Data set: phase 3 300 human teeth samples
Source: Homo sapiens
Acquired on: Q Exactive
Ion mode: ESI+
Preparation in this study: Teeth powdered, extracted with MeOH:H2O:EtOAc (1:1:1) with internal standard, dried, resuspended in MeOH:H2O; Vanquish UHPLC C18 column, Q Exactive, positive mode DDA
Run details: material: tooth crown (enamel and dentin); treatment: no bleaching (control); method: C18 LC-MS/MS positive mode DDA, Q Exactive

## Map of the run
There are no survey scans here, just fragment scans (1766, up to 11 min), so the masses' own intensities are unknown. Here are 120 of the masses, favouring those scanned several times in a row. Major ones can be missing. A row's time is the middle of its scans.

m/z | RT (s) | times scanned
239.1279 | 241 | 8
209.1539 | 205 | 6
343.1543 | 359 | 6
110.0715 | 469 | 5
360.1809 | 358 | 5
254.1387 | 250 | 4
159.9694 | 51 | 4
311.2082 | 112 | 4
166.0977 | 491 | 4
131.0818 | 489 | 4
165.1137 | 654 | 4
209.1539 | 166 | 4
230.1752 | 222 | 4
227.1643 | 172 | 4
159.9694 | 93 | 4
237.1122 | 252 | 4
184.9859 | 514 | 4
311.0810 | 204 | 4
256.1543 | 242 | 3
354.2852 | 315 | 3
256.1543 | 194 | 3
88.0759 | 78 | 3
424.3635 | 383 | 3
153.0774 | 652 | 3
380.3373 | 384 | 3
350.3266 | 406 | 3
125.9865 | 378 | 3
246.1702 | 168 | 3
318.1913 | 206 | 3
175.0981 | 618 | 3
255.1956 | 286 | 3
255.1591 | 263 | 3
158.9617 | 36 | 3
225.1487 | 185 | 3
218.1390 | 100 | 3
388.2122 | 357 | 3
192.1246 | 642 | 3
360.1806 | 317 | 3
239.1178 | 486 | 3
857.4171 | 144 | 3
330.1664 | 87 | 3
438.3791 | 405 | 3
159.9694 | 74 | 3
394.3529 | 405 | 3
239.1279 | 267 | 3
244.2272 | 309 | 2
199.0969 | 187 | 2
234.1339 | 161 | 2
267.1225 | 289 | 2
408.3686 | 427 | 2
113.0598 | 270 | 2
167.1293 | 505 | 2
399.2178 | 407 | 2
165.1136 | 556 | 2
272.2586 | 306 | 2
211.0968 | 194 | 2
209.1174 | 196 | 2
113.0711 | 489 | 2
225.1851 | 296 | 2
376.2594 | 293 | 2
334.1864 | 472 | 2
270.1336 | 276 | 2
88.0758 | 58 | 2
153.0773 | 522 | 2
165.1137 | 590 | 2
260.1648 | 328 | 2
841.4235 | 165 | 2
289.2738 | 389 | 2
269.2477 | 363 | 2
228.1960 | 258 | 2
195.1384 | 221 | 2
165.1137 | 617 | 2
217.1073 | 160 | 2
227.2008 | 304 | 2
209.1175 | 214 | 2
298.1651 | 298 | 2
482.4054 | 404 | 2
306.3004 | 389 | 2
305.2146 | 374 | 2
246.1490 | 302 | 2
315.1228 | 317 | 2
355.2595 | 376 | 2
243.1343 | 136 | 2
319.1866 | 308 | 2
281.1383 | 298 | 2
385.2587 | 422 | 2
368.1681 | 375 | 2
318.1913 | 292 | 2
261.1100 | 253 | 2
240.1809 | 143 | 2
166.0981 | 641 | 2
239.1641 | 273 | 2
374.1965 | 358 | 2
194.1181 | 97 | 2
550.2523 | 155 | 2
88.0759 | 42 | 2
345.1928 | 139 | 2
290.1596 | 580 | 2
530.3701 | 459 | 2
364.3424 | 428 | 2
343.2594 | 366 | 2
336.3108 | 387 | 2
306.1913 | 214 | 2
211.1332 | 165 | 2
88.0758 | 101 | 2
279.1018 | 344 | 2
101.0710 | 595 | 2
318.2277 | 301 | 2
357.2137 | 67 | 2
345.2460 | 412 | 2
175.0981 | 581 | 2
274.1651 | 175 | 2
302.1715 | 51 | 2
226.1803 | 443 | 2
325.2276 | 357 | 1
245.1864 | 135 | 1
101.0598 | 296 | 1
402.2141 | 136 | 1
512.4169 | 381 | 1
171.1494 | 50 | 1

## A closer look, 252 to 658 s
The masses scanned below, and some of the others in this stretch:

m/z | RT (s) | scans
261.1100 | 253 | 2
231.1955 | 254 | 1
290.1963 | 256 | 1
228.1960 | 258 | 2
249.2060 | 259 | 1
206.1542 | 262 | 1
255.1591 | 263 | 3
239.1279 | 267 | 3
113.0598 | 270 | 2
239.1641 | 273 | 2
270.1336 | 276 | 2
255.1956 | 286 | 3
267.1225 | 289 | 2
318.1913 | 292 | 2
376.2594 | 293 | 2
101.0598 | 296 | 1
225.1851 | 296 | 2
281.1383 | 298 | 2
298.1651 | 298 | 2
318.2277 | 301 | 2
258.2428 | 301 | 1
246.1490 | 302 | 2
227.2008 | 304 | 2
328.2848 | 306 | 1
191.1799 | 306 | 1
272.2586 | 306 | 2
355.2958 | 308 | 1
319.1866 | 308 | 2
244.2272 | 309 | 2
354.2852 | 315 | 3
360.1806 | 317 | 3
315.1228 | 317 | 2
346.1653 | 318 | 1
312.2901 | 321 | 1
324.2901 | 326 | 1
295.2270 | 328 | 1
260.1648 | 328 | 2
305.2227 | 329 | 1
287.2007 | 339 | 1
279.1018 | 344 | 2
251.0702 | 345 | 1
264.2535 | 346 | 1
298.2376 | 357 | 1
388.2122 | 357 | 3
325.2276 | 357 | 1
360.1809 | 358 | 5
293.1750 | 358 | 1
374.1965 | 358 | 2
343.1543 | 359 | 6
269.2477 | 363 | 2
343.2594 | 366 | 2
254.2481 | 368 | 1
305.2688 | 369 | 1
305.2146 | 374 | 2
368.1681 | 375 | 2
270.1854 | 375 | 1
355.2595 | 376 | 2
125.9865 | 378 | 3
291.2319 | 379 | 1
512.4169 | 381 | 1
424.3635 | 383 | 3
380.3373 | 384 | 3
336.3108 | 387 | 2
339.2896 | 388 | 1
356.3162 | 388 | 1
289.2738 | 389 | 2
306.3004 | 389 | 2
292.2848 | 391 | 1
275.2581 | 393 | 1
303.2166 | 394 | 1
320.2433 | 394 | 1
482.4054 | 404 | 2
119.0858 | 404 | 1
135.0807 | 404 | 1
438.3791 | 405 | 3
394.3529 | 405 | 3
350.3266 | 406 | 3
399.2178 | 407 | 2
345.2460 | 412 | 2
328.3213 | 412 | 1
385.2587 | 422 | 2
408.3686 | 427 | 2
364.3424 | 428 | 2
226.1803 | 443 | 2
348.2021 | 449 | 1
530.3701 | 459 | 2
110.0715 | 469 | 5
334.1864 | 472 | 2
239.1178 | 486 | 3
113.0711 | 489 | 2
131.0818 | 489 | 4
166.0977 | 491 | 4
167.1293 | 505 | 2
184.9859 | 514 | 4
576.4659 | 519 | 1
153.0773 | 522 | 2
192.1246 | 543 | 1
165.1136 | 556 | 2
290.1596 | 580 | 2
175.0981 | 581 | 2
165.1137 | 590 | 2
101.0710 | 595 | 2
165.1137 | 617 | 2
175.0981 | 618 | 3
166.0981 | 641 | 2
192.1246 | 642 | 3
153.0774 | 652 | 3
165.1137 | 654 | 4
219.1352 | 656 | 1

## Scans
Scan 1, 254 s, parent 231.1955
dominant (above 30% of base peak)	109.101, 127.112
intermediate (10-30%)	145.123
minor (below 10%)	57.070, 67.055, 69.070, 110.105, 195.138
C13H27O3+; most likely C13H26O3 as [M+H]+. No structure assigned. (p = 0.99). Likely class: Fatty Acyls.
Fragment ions:
  m/z 69.070 C5H9+
  m/z 109.101 C8H13+
  m/z 127.112 C8H15O+
  m/z 145.123 C8H17O2+ (C5H10O lost)

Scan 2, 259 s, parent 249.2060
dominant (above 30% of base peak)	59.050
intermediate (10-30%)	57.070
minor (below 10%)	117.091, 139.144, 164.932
C13H29O4+; most likely C13H28O4 as [M+H]+. No structure assigned. (p = 0.98). Likely class: Organooxygen compounds.
Structure candidates for C13H28O4 [M+H]+, most likely first:
  Tri(propylene glycol) butyl ether, CCCCOCC(C)OCC(C)OCC(C)O: 0.11
  2-[2-(2-butoxypropoxy)propoxy]propan-1-ol, CCCCOC(C)COC(C)COC(C)CO: 0.04
  3-[3-(3-butoxypropoxy)propoxy]propan-1-ol, CCCCOCCCOCCCOCCCO: 0.03
  other: 0.82
Fragment ions:
  m/z 57.070 C4H9+
  m/z 59.050 C3H7O+

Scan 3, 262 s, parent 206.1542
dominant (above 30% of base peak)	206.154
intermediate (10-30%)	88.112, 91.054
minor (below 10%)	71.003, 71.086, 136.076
C13H20NO+; most likely C13H19NO as [M+H]+. No structure assigned. (p = 1.00). Likely class: Benzene and substituted derivatives.
Structure candidates for C13H19NO [M+H]+, most likely first:
  N-pentyl-2-phenylacetamide, CCCCCNC(=O)Cc1ccccc1: 0.09
  N-(2-methylbutyl)-2-phenylacetamide, CCC(C)CNC(=O)Cc1ccccc1: 0.07
  other: 0.84
Fragment ions:
  m/z 71.086 C5H11+
  m/z 88.112 C5H14N+
  m/z 91.054 C7H7+
  m/z 136.076 C8H10NO+ (C5H10 lost)
  m/z 206.154 precursor

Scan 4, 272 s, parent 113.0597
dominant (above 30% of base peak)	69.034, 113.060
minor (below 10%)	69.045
C6H9O2+; most likely C6H8O2 as [M+H]+. No structure assigned. (p = 0.85).
Fragment ions:
  m/z 69.034 C4H5O+ (C2H4O lost)
  m/z 113.060 precursor

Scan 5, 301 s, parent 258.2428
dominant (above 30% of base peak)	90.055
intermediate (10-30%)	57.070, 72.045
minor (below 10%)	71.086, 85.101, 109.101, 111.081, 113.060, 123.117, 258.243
C15H32NO2+; most likely C15H31NO2 as [M+H]+. No structure assigned. (p = 0.96).
Fragment ions:
  m/z 57.070 C4H9+
  m/z 71.086 C5H11+
  m/z 72.045 C3H6NO+
  m/z 85.101 C6H13+
  m/z 90.055 C3H8NO2+
  m/z 111.081 C7H11O+
  m/z 113.060 C6H9O2+
  m/z 258.243 precursor

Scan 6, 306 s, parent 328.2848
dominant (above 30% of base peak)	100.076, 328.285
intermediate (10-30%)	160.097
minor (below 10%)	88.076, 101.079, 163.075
C19H38NO3+; most likely C19H37NO3 as [M+H]+. No structure assigned. (p = 0.96).
Structure candidates, most likely first:
  dodecyl 3-morpholin-4-ylpropanoate, CCCCCCCCCCCCOC(=O)CCN1CCOCC1 as [M+H]+: 0.42
  dodecyl 2-(4-methylmorpholin-4-ium-4-yl)acetate, CCCCCCCCCCCCOC(=O)C[N+]1(C)CCOCC1 as [M]+: 0.03
  other: 0.55
Fragment ions:
  m/z 100.076 C5H10NO+
  m/z 160.097 C7H14NO3+
  m/z 328.285 precursor

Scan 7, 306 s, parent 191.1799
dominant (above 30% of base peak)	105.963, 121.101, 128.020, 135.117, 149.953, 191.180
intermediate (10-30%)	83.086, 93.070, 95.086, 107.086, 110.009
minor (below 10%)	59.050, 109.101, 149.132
The ion is C14H23+.

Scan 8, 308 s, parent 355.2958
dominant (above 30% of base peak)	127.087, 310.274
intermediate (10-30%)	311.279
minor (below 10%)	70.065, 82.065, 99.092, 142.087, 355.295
C20H39N2O3+; most likely C20H38N2O3 as [M+H]+. No structure assigned. (p = 0.96). Likely class: Carboxylic acids and derivatives.
Structure candidates for C20H38N2O3 [M+H]+, most likely first:
  CCCCCCCCCCCCOC(=O)CCN1CCCC1C(N)=O (in silico): 0.12
  other: 0.88
Fragment ions:
  m/z 70.065 C4H8N+
  m/z 127.087 C6H11N2O+
  m/z 310.274 C19H36NO2+ (CH3NO lost)
  m/z 355.295 precursor

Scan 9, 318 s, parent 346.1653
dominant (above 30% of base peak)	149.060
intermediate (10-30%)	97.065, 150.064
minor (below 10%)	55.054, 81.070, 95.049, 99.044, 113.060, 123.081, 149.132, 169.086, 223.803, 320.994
The ion is C19H24NO5+. (p = 0.99).
Fragment ions:
  m/z 55.054 C4H7+
  m/z 81.070 C6H9+
  m/z 95.049 C6H7O+
  m/z 97.065 C6H9O+
  m/z 99.044 C5H7O2+
  m/z 113.060 C6H9O2+
  m/z 123.081 C8H11O+
  m/z 149.060 C9H9O2+
  m/z 149.132 C11H17+
  m/z 169.086 C9H13O3+

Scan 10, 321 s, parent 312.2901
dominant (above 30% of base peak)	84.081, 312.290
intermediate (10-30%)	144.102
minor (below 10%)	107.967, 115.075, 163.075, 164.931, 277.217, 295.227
C19H38NO2+; most likely C19H37NO2 as [M+H]+. No structure assigned. (p = 0.92).
Structure candidates for C19H37NO2 [M+H]+, most likely first:
  CCCCCCCCCCCCOC(=O)CCN1CCCC1 (in silico): 0.13
  other: 0.87
Fragment ions:
  m/z 84.081 C5H10N+
  m/z 115.075 C6H11O2+
  m/z 144.102 C7H14NO2+
  m/z 312.290 precursor

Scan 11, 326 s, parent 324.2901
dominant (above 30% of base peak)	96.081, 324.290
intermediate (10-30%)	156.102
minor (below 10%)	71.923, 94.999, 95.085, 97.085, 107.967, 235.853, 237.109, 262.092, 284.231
The ion is C20H38NO2+. (p = 0.99).
Fragment ions:
  m/z 96.081 C6H10N+
  m/z 156.102 C8H14NO2+
  m/z 324.290 precursor

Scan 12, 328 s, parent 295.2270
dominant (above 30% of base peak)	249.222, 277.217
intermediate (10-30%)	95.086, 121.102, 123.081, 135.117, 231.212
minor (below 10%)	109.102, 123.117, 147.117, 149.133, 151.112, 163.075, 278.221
C18H31O3+; most likely C18H30O3 as [M+H]+. No structure assigned. (p = 0.85).
Structure candidates for C18H30O3 [M+H]+, most likely first:
  13-(3-oxocyclopenten-1-yl)tridecanoic acid, O=C(O)CCCCCCCCCCCCC1=CC(=O)CC1: 0.08
  CCCCCC1=C(CCCCCCCC(=O)O)CCC1=O (in silico): 0.04
  8-((1R,5S)-2-oxo-5-pentylcyclopent-3-en-1-yl)octanoic acid, CCCCCC1C=CC(=O)C1CCCCCCCC(=O)O: 0.04
  other: 0.84
Fragment ions:
  m/z 95.086 C7H11+
  m/z 109.102 C8H13+
  m/z 121.102 C9H13+
  m/z 123.081 C8H11O+
  m/z 123.117 C9H15+
  m/z 135.117 C10H15+
  m/z 147.117 C11H15+
  m/z 149.133 C11H17+
  m/z 151.112 C10H15O+
  m/z 231.212 C17H27+ (CH2O2 + H2O lost)
  m/z 249.222 C17H29O+ (CH2O2 lost)
  m/z 277.217 C18H29O2+ (H2O lost)

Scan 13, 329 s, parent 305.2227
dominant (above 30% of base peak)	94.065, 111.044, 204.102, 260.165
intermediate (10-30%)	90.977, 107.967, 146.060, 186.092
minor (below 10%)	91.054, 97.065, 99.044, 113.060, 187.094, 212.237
Tentative composition C18H29N2O2+. (p = 0.87).
Fragment ions:
  m/z 91.054 C7H7+
  m/z 94.065 C6H8N+
  m/z 97.065 C6H9O+
  m/z 99.044 C5H7O2+
  m/z 111.044 C6H7O2+
  m/z 113.060 C6H9O2+
  m/z 146.060 C9H8NO+
  m/z 204.102 C12H14NO2+
  m/z 260.165 C16H22NO2+ (C2H7N lost)

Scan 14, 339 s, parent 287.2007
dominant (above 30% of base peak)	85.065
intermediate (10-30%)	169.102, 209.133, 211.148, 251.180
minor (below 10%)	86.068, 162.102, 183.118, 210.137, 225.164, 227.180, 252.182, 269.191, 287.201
The ion is C19H27O2+. (p = 0.99).
Fragment ions:
  m/z 85.065 C5H9O+
  m/z 169.102 C13H13+
  m/z 183.118 C14H15+
  m/z 209.133 C16H17+
  m/z 211.148 C16H19+ (C3H8O2 lost)
  m/z 225.164 C17H21+ (C2H6O2 lost)
  m/z 227.180 C17H23+ (C2H4O2 lost)
  m/z 251.180 C19H23+ (2 H2O lost)
  m/z 287.201 precursor

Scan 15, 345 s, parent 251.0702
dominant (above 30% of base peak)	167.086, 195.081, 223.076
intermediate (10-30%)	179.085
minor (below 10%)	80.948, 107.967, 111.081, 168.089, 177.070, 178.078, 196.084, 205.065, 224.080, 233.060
C16H11O3+; most likely C16H10O3 as [M+H]+. No structure assigned. (p = 0.97).
Structure candidates for C16H10O3 [M+H]+, most likely first:
  2-oxo-3-phenylchromene-4-carbaldehyde, O=Cc1c(-c2ccccc2)c(=O)oc2ccccc12: 0.18
  2,3-Diphenylmaleic anhydride, O=C1OC(=O)C(c2ccccc2)=C1c1ccccc1: 0.09
  1-oxo-4-phenylisochromene-3-carbaldehyde, O=Cc1oc(=O)c2ccccc2c1-c1ccccc1: 0.05
  O=Cc1ccccc1-c1cc2ccccc2oc1=O (in silico): 0.03
  other: 0.65
Fragment ions:
  m/z 167.086 C13H11+ (C3O3 lost)
  m/z 177.070 C14H9+ (C2H2O3 lost)
  m/z 179.085 C14H11+ (C2O3 lost)
  m/z 195.081 C14H11O+ (C2O2 lost)
  m/z 205.065 C15H9O+ (CH2O2 lost)
  m/z 223.076 C15H11O2+ (CO lost)
  m/z 233.060 C16H9O2+ (H2O lost)

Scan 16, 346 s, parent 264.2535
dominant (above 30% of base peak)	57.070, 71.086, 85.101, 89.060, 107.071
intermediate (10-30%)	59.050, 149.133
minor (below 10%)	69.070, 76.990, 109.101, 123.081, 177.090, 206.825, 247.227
C14H34NO3+; most likely C14H30O3 as [M+NH4]+. No structure assigned. (p = 0.95).
Structure candidates for C14H30O3 [M+NH4]+, most likely first:
  2-(2-decoxyethoxy)ethanol, CCCCCCCCCCOCCOCCO: 0.24
  2-[2-(8-methylnonoxy)ethoxy]ethanol, CC(C)CCCCCCCOCCOCCO: 0.08
  2-[2-(7-methylnonoxy)ethoxy]ethanol, CCC(C)CCCCCCOCCOCCO: 0.04
  other: 0.64
Fragment ions:
  m/z 57.070 C4H9+
  m/z 59.050 C3H7O+
  m/z 69.070 C5H9+
  m/z 71.086 C5H11+
  m/z 85.101 C6H13+
  m/z 107.071 C4H11O3+
  m/z 109.101 C8H13+
  m/z 247.227 C14H31O3+ (NH3 lost)

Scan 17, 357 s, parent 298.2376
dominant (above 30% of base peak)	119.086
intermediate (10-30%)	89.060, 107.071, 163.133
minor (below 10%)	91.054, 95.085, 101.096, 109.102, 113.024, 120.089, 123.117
The ion is C17H32NO3+. (p = 1.00). Likely class: Benzene and substituted derivatives.
Fragment ions:
  m/z 91.054 C7H7+
  m/z 107.071 C4H11O3+
  m/z 113.024 C5H5O3+
  m/z 119.086 C9H11+
  m/z 163.133 C8H19O3+

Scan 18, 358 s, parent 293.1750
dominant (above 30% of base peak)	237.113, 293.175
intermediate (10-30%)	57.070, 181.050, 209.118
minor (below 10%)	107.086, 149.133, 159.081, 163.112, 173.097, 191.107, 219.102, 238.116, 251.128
C17H25O4+; most likely C17H24O4 as [M+H]+. No structure assigned. (p = 0.94).
Fragment ions:
  m/z 57.070 C4H9+
  m/z 107.086 C8H11+
  m/z 149.133 C11H17+
  m/z 159.081 C11H11O+
  m/z 163.112 C11H15O+
  m/z 173.097 C12H13O+
  m/z 181.050 C9H9O4+
  m/z 191.107 C12H15O2+
  m/z 209.118 C12H17O3+ (C5H8O lost)
  m/z 219.102 C13H15O3+ (C4H10O lost)
  m/z 237.113 C13H17O4+ (C4H8 lost)
  m/z 251.128 C14H19O4+ (C3H6 lost)
  m/z 293.175 precursor

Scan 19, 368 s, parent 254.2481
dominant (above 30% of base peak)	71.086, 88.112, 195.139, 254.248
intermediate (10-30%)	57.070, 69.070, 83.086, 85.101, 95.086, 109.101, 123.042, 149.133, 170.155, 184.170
C16H32NO+; most likely C16H31NO as [M+H]+. No structure assigned. (p = 0.79). Likely class: Fatty Acyls.
Structure candidates, most likely first:
  3-hydroxyundecanoyl amylamine, CCCCCCCCC(O)CC(=O)NCCCCC as [M+H-H2O]+: 0.04
  amylamine-C11:1, C=CCCCCCCCCC(=O)NCCCCC as [M+H]+: 0.03
  other: 0.93
Fragment ions:
  m/z 57.070 C4H9+
  m/z 69.070 C5H9+
  m/z 71.086 C5H11+
  m/z 83.086 C6H11+
  m/z 85.101 C6H13+
  m/z 88.112 C5H14N+
  m/z 95.086 C7H11+
  m/z 109.101 C8H13+
  m/z 170.155 C10H20NO+ (C6H12 lost)
  m/z 184.170 C11H22NO+ (C5H10 lost)
  m/z 254.248 precursor

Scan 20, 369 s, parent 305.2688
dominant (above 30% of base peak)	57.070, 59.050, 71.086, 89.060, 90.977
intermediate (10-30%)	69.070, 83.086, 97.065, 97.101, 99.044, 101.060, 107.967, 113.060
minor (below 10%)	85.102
C17H37O4+; most likely C17H36O4 as [M+H]+. No structure assigned. (p = 0.94). Likely class: Organooxygen compounds.
Structure candidates for C17H36O4 [M+H]+, most likely first:
  CCCCC(CC)COCC(C)OCC(C)OCC(C)O: 0.15
  2-[2-(2-undecoxyethoxy)ethoxy]ethanol, CCCCCCCCCCCOCCOCCOCCO: 0.15
  2-[2-[2-(2-ethylhexoxy)propoxy]propoxy]propan-1-ol, CCCCC(CC)COC(C)COC(C)COC(C)CO: 0.07
  1-[1-(1-octoxypropan-2-yloxy)propan-2-yloxy]propan-2-ol, CCCCCCCCOCC(C)OCC(C)OCC(C)O: 0.05
  other: 0.58
Fragment ions:
  m/z 57.070 C4H9+
  m/z 59.050 C3H7O+
  m/z 69.070 C5H9+
  m/z 71.086 C5H11+
  m/z 83.086 C6H11+
  m/z 85.102 C6H13+
  m/z 97.065 C6H9O+
  m/z 97.101 C7H13+
  m/z 99.044 C5H7O2+
  m/z 101.060 C5H9O2+
  m/z 113.060 C6H9O2+

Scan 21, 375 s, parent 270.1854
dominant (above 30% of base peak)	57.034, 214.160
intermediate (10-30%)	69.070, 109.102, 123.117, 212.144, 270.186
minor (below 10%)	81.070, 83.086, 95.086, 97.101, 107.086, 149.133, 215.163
C18H24NO+; most likely C18H23NO as [M+H]+. No structure assigned. (p = 0.96).
Fragment ions:
  m/z 57.034 C3H5O+
  m/z 69.070 C5H9+
  m/z 81.070 C6H9+
  m/z 83.086 C6H11+
  m/z 95.086 C7H11+
  m/z 97.101 C7H13+
  m/z 107.086 C8H11+
  m/z 109.102 C8H13+
  m/z 123.117 C9H15+
  m/z 149.133 C11H17+
  m/z 212.144 C15H18N+ (C3H6O lost)
  m/z 214.160 C15H20N+ (C3H4O lost)
  m/z 270.186 precursor

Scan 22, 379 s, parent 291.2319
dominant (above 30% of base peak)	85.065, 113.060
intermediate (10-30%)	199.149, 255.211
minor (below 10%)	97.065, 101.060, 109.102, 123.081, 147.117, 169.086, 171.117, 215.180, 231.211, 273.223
The ion is C19H31O2+. (p = 1.00).
Fragment ions:
  m/z 85.065 C5H9O+
  m/z 97.065 C6H9O+
  m/z 101.060 C5H9O2+
  m/z 109.102 C8H13+
  m/z 113.060 C6H9O2+
  m/z 147.117 C11H15+
  m/z 215.180 C16H23+ (C3H8O2 lost)
  m/z 231.211 C17H27+ (C2H4O2 lost)
  m/z 255.211 C19H27+ (2 H2O lost)
  m/z 273.223 C19H29O+ (H2O lost)

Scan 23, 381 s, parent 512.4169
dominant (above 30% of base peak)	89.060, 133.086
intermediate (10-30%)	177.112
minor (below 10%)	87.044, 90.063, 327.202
C26H58NO8+; most likely C26H54O8 as [M+NH4]+. No structure assigned. (p = 0.96). Likely class: Organooxygen compounds.
Fragment ions:
  m/z 89.060 C4H9O2+
  m/z 133.086 C6H13O3+
  m/z 177.112 C8H17O4+

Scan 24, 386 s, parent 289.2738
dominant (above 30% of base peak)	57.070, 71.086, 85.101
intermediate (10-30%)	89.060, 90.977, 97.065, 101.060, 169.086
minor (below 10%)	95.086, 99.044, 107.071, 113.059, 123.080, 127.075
The ion is C17H37O3+. This ion alone may not settle the call. (p = 0.97).
Fragment ions:
  m/z 57.070 C4H9+
  m/z 71.086 C5H11+
  m/z 85.101 C6H13+
  m/z 95.086 C7H11+
  m/z 97.065 C6H9O+
  m/z 101.060 C5H9O2+
  m/z 107.071 C4H11O3+

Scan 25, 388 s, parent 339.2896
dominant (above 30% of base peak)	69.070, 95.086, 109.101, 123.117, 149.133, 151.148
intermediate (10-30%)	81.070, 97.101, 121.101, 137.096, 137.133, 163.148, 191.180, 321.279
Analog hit: FA 18:2 | [M+H]+ | delta +58.0419 | +C3H6O. Formula C21H38O3, [M+H]+. The link is tentative.
Fragment ions:
  m/z 69.070 C5H9+
  m/z 81.070 C6H9+
  m/z 95.086 C7H11+
  m/z 97.101 C7H13+
  m/z 109.101 C8H13+
  m/z 121.101 C9H13+
  m/z 123.117 C9H15+
  m/z 137.096 C9H13O+
  m/z 137.133 C10H17+
  m/z 149.133 C11H17+
  m/z 151.148 C11H19+
  m/z 163.148 C12H19+
  m/z 321.279 C21H37O2+ (H2O lost)

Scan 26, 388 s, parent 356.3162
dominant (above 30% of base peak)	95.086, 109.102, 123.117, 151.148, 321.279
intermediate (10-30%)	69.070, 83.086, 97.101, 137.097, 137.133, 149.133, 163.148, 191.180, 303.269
Comes out with scan 25, and the two masses fit one molecule, C21H38O3, as [M+H]+ there and [M+NH4]+ here. That would make the ion C21H42NO3+.
Fragment ions:
  m/z 69.070 C5H9+
  m/z 83.086 C6H11+
  m/z 95.086 C7H11+
  m/z 97.101 C7H13+
  m/z 109.102 C8H13+
  m/z 123.117 C9H15+
  m/z 137.097 C9H13O+
  m/z 137.133 C10H17+
  m/z 149.133 C11H17+
  m/z 151.148 C11H19+
  m/z 163.148 C12H19+
  m/z 191.180 C14H23+
  m/z 303.269 C21H35O+ (2 H2O + NH3 lost)
  m/z 321.279 C21H37O2+ (H2O + NH3 lost)

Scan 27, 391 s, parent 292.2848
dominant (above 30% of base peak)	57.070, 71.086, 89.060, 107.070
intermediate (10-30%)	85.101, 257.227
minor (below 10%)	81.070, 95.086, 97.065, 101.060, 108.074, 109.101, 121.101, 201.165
C16H38NO3+; most likely C16H34O3 as [M+NH4]+. No structure assigned. (p = 0.94). Likely class: Organooxygen compounds.
Structure candidates for C16H34O3 [M+NH4]+, most likely first:
  2-(2-dodecoxyethoxy)ethanol, CCCCCCCCCCCCOCCOCCO: 0.10
  other: 0.90
Fragment ions:
  m/z 57.070 C4H9+
  m/z 71.086 C5H11+
  m/z 81.070 C6H9+
  m/z 85.101 C6H13+
  m/z 95.086 C7H11+
  m/z 97.065 C6H9O+
  m/z 101.060 C5H9O2+
  m/z 107.070 C4H11O3+
  m/z 109.101 C8H13+
  m/z 121.101 C9H13+

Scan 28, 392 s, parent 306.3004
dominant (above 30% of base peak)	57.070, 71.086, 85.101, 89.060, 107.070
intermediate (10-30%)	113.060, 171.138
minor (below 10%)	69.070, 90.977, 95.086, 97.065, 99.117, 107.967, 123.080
C17H40NO3+; most likely C17H36O3 as [M+NH4]+. No structure assigned. (p = 0.95). Likely class: Organooxygen compounds.
Structure candidates for C17H36O3 [M+NH4]+, most likely first:
  2-(2-tridecoxyethoxy)ethanol, CCCCCCCCCCCCCOCCOCCO: 0.16
  other: 0.84
Fragment ions:
  m/z 57.070 C4H9+
  m/z 69.070 C5H9+
  m/z 71.086 C5H11+
  m/z 85.101 C6H13+
  m/z 95.086 C7H11+
  m/z 97.065 C6H9O+
  m/z 99.117 C7H15+
  m/z 107.070 C4H11O3+

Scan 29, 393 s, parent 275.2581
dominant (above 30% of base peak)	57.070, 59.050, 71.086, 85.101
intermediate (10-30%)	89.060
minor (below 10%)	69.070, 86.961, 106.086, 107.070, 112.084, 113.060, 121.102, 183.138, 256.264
Appears at about the same time as scan 27, and the two masses fit one molecule, C16H34O3, as [M+NH4]+ there and [M+H]+ here. That would make the ion C16H35O3+.
Structure candidates for C16H34O3 [M+H]+, most likely first:
  1-(1-decoxypropan-2-yloxy)propan-2-ol, CCCCCCCCCCOCC(C)OCC(C)O: 0.11
  CC(C)CCCC(C)CCOCC(C)OCC(C)O (in silico): 0.08
  other: 0.81
Fragment ions:
  m/z 57.070 C4H9+
  m/z 59.050 C3H7O+
  m/z 69.070 C5H9+
  m/z 71.086 C5H11+
  m/z 85.101 C6H13+
  m/z 107.070 C4H11O3+
  m/z 121.102 C9H13+

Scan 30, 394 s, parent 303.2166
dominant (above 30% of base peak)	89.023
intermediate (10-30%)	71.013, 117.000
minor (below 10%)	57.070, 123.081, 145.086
[M+H]+ of C16H30O5; best candidate, uncertain: dibutyl 2-butoxybutanedioate, CCCCOC(=O)CC(OCCCC)C(=O)OCCCC. (p = 0.60).
Structure candidates for C16H30O5 [M+H]+, most likely first:
  dibutyl 2-butoxybutanedioate, CCCCOC(=O)CC(OCCCC)C(=O)OCCCC: 0.60
  bis(2-methylpropyl) 2-(2-methylpropoxy)butanedioate, CC(C)COC(=O)CC(OCC(C)C)C(=O)OCC(C)C: 0.09
  other: 0.31
Fragment ions:
  m/z 57.070 C4H9+
  m/z 71.013 C3H3O2+
  m/z 89.023 C3H5O3+
  m/z 145.086 C7H13O3+

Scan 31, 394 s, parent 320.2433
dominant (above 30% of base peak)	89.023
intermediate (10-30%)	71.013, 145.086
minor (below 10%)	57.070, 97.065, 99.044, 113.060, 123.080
Elutes with scan 30, and together they fit one molecule, C16H30O5, as [M+H]+ there and [M+NH4]+ here. So this ion is probably C16H34NO5+.
Fragment ions:
  m/z 57.070 C4H9+
  m/z 71.013 C3H3O2+
  m/z 89.023 C3H5O3+
  m/z 145.086 C7H13O3+

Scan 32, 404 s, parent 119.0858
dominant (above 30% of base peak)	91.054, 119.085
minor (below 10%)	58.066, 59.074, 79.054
The ion is C9H11+. (p = 1.00).
Fragment ions:
  m/z 91.054 C7H7+ (C2H4 lost)
  m/z 119.085 precursor

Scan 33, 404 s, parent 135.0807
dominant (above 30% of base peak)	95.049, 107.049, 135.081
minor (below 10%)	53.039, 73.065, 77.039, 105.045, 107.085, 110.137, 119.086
The ion is C9H11O+. (p = 1.00). Likely class: Phenol ethers.
Fragment ions:
  m/z 53.039 C4H5+ (C5H6O lost)
  m/z 77.039 C6H5+ (C3H6O lost)
  m/z 95.049 C6H7O+ (C3H4 lost)
  m/z 107.049 C7H7O+ (C2H4 lost)
  m/z 107.085 C8H11+ (CO lost)
  m/z 135.081 precursor

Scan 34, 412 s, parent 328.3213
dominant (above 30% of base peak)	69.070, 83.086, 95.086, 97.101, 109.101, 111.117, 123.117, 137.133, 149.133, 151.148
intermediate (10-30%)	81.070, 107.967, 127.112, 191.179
C20H42NO2+; most likely C20H38O2 as [M+NH4]+. No structure assigned. (p = 0.95).
Fragment ions:
  m/z 69.070 C5H9+
  m/z 81.070 C6H9+
  m/z 83.086 C6H11+
  m/z 95.086 C7H11+
  m/z 97.101 C7H13+
  m/z 109.101 C8H13+
  m/z 111.117 C8H15+
  m/z 123.117 C9H15+
  m/z 127.112 C8H15O+
  m/z 137.133 C10H17+
  m/z 149.133 C11H17+
  m/z 151.148 C11H19+

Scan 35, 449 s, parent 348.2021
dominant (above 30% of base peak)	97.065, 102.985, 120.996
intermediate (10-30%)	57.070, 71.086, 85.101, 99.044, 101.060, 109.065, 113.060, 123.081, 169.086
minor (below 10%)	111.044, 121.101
C16H30NO7+; most likely C16H26O7 as [M+NH4]+. No structure assigned. A better scan would help confirm this. (p = 0.90).
Fragment ions:
  m/z 57.070 C4H9+
  m/z 71.086 C5H11+
  m/z 85.101 C6H13+
  m/z 97.065 C6H9O+
  m/z 99.044 C5H7O2+
  m/z 101.060 C5H9O2+
  m/z 109.065 C7H9O+
  m/z 111.044 C6H7O2+
  m/z 113.060 C6H9O2+
  m/z 121.101 C9H13+
  m/z 123.081 C8H11O+
  m/z 169.086 C9H13O3+

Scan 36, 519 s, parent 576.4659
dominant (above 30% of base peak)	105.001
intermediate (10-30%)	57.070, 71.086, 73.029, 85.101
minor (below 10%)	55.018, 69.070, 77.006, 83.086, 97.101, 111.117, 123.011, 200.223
The ion is C32H66NO5S+. (p = 0.92). Likely class: Carboxylic acids and derivatives.
Fragment ions:
  m/z 57.070 C4H9+
  m/z 69.070 C5H9+
  m/z 71.086 C5H11+
  m/z 73.029 C3H5O2+
  m/z 83.086 C6H11+
  m/z 85.101 C6H13+
  m/z 97.101 C7H13+
  m/z 105.001 C3H5O2S+
  m/z 111.117 C8H15+

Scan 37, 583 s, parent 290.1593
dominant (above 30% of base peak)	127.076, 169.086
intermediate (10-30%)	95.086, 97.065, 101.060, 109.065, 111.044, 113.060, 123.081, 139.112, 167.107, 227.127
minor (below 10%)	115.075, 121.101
C13H24NO6+; most likely C13H20O6 as [M+NH4]+. No structure assigned. (p = 0.88).
Structure candidates for C13H20O6 [M+NH4]+, most likely first:
  6,8-dioxotridecanedioic acid, O=C(O)CCCCC(=O)CC(=O)CCCCC(=O)O: 0.05
  CCC1CC(=O)OC(C)CC(=O)OC(C)CC(=O)O1: 0.03
  CC(C)(CC(=O)CC(=O)CC(C)(C)C(=O)O)C(=O)O (in silico): 0.03
  other: 0.89
Fragment ions:
  m/z 95.086 C7H11+
  m/z 97.065 C6H9O+
  m/z 101.060 C5H9O2+
  m/z 109.065 C7H9O+
  m/z 111.044 C6H7O2+
  m/z 113.060 C6H9O2+
  m/z 115.075 C6H11O2+
  m/z 121.101 C9H13+
  m/z 123.081 C8H11O+
  m/z 127.076 C7H11O2+
  m/z 139.112 C9H15O+
  m/z 167.107 C10H15O2+
  m/z 169.086 C9H13O3+
  m/z 227.127 C12H19O4+ (CH5NO2 lost)

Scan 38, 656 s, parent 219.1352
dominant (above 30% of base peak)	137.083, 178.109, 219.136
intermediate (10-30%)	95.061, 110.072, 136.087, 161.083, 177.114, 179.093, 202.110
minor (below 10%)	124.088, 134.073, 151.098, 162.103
The ion is C10H15N6+. (p = 1.00).
Fragment ions:
  m/z 95.061 C5H7N2+
  m/z 110.072 C5H8N3+
  m/z 124.088 C6H10N3+ (C4H5N3 lost)
  m/z 134.073 C7H8N3+ (C3H7N3 lost)
  m/z 136.087 C7H10N3+ (C3H5N3 lost)
  m/z 137.083 C6H9N4+ (C4H6N2 lost)
  m/z 151.098 C7H11N4+ (C3H4N2 lost)
  m/z 161.083 C8H9N4+ (C2H6N2 lost)
  m/z 162.103 C9H12N3+ (CH3N3 lost)
  m/z 178.109 C8H12N5+ (C2H3N lost)
  m/z 202.110 C10H12N5+ (NH3 lost)
  m/z 219.136 precursor

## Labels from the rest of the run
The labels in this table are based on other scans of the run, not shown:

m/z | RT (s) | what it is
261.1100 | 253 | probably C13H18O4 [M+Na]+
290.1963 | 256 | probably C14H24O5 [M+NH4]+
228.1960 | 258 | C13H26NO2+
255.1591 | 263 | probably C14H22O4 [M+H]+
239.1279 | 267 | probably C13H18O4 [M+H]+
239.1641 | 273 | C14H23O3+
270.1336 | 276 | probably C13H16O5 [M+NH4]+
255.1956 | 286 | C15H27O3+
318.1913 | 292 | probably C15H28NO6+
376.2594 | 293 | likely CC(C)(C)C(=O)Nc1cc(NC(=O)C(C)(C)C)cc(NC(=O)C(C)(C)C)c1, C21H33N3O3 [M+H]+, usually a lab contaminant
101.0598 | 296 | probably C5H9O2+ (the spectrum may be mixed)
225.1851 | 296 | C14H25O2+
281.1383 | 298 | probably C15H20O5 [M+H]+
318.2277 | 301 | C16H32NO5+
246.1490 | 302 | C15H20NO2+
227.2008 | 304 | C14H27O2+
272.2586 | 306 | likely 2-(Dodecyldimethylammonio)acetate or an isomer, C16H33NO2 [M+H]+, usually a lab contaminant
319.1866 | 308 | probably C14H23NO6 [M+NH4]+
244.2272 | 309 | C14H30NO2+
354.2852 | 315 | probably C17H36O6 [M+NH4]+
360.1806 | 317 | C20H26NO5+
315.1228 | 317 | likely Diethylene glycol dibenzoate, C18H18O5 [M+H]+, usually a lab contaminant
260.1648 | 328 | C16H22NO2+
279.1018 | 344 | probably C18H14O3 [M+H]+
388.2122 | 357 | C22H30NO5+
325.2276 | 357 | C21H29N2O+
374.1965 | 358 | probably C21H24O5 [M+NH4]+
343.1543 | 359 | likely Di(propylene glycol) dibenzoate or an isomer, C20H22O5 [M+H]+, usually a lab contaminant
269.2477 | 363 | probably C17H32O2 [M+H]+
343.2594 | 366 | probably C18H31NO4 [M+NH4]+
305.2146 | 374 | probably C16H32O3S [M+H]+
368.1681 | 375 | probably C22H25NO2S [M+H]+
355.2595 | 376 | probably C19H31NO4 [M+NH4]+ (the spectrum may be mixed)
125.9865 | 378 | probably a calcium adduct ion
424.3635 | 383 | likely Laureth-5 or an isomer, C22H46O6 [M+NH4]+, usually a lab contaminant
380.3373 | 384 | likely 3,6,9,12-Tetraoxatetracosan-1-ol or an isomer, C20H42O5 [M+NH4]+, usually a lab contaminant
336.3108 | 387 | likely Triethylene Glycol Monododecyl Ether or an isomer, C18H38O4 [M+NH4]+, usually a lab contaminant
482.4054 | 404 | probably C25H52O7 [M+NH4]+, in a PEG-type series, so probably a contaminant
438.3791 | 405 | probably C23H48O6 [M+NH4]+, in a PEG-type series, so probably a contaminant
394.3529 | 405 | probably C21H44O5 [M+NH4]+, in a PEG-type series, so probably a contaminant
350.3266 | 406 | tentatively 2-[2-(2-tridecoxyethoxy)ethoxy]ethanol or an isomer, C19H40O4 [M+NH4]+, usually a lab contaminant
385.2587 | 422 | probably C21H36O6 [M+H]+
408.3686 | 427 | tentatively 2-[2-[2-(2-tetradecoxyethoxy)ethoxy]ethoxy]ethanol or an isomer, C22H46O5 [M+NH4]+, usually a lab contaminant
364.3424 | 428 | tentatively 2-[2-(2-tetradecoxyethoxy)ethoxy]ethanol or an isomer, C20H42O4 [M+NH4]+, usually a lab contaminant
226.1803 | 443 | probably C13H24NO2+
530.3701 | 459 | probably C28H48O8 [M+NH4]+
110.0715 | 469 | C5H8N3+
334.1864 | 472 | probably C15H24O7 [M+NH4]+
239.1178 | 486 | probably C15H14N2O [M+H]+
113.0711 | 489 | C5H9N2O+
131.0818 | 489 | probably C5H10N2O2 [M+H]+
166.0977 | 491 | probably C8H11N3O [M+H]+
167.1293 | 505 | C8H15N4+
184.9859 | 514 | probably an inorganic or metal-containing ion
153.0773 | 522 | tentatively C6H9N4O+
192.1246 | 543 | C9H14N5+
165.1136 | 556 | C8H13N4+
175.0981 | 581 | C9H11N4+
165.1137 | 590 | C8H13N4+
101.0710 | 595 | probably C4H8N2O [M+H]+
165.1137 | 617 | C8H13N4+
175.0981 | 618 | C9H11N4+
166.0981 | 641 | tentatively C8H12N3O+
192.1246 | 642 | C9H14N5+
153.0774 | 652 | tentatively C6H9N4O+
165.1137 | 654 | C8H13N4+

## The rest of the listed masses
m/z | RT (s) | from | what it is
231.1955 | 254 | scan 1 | probably C13H26O3 [M+H]+
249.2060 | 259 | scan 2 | probably C13H28O4 [M+H]+
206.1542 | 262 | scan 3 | probably C13H19NO [M+H]+
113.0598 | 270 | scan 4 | probably C6H8O2 [M+H]+
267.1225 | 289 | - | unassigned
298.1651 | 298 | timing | probably [M+NH4]+ of the molecule that gives 281.1383 (C15H20O5)
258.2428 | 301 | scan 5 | probably C15H31NO2 [M+H]+
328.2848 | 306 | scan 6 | probably C19H37NO3 [M+H]+
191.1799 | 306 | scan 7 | probably C14H23+
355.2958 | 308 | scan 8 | probably C20H38N2O3 [M+H]+
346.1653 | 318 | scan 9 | C19H24NO5+
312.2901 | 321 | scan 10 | probably C19H37NO2 [M+H]+
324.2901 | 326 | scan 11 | C20H38NO2+
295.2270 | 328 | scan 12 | probably C18H30O3 [M+H]+
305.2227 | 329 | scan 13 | tentatively C18H29N2O2+
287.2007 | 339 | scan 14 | C19H27O2+
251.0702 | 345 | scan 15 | probably C16H10O3 [M+H]+
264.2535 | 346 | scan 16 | probably C14H30O3 [M+NH4]+
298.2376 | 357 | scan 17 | C17H32NO3+
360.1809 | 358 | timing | probably [M+NH4]+ of the molecule that gives 343.1543 (likely Di(propylene glycol) dibenzoate or an isomer), usually a lab contaminant
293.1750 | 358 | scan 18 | probably C17H24O4 [M+H]+
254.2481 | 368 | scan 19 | probably C16H31NO [M+H]+
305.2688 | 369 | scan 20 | probably C17H36O4 [M+H]+
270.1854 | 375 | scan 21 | probably C18H23NO [M+H]+
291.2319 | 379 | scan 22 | C19H31O2+
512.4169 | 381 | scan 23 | probably C26H54O8 [M+NH4]+, in a PEG-type series, so probably a contaminant
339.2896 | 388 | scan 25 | probably C21H38O3 [M+H]+
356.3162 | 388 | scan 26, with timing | probably [M+NH4]+ of the molecule that gives 339.2896 (C21H38O3)
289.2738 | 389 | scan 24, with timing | probably [M+H]+ of the molecule that gives 306.3004 (C17H36O3), in a PEG-type series, so probably a contaminant
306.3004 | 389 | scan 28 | probably C17H36O3 [M+NH4]+, in a PEG-type series, so probably a contaminant
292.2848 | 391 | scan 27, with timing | probably [M+NH4]+ of the molecule that gives 275.2581 (C16H34O3)
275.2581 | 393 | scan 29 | probably C16H34O3 [M+H]+
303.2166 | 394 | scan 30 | tentatively dibutyl 2-butoxybutanedioate, C16H30O5 [M+H]+, usually a lab contaminant
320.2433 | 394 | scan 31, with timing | probably [M+NH4]+ of the molecule that gives 303.2166 (tentatively dibutyl 2-butoxybutanedioate), usually a lab contaminant
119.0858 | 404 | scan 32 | C9H11+
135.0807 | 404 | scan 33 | C9H11O+
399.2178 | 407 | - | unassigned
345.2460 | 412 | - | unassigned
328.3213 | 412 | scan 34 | probably C20H38O2 [M+NH4]+
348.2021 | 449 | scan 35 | probably C16H26O7 [M+NH4]+
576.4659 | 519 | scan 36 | C32H66NO5S+
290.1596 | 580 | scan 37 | probably C13H20O6 [M+NH4]+
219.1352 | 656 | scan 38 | C10H15N6+

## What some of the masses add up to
- At 298 s, 2 masses probably come from one molecule, C15H20O5: 281.1383 [M+H]+ and 298.1651 [M+NH4]+.
- At 359 s, 2 masses probably come from one molecule, likely Di(propylene glycol) dibenzoate or an isomer (C20H22O5), usually a lab contaminant: 343.1543 [M+H]+ and 360.1809 [M+NH4]+.
- At 388 s, 2 masses probably come from one molecule, C21H38O3: 339.2896 [M+H]+ and 356.3162 [M+NH4]+.
- At 389 s, 2 masses probably come from one molecule, C17H36O3, in a PEG-type series, so probably a contaminant: 306.3004 [M+NH4]+ and 289.2738 [M+H]+.
- At 393 s, 2 masses probably come from one molecule, C16H34O3: 275.2581 [M+H]+ and 292.2848 [M+NH4]+.
- At 394 s, 2 masses probably come from one molecule, tentatively dibutyl 2-butoxybutanedioate (C16H30O5), usually a lab contaminant: 303.2166 [M+H]+ and 320.2433 [M+NH4]+.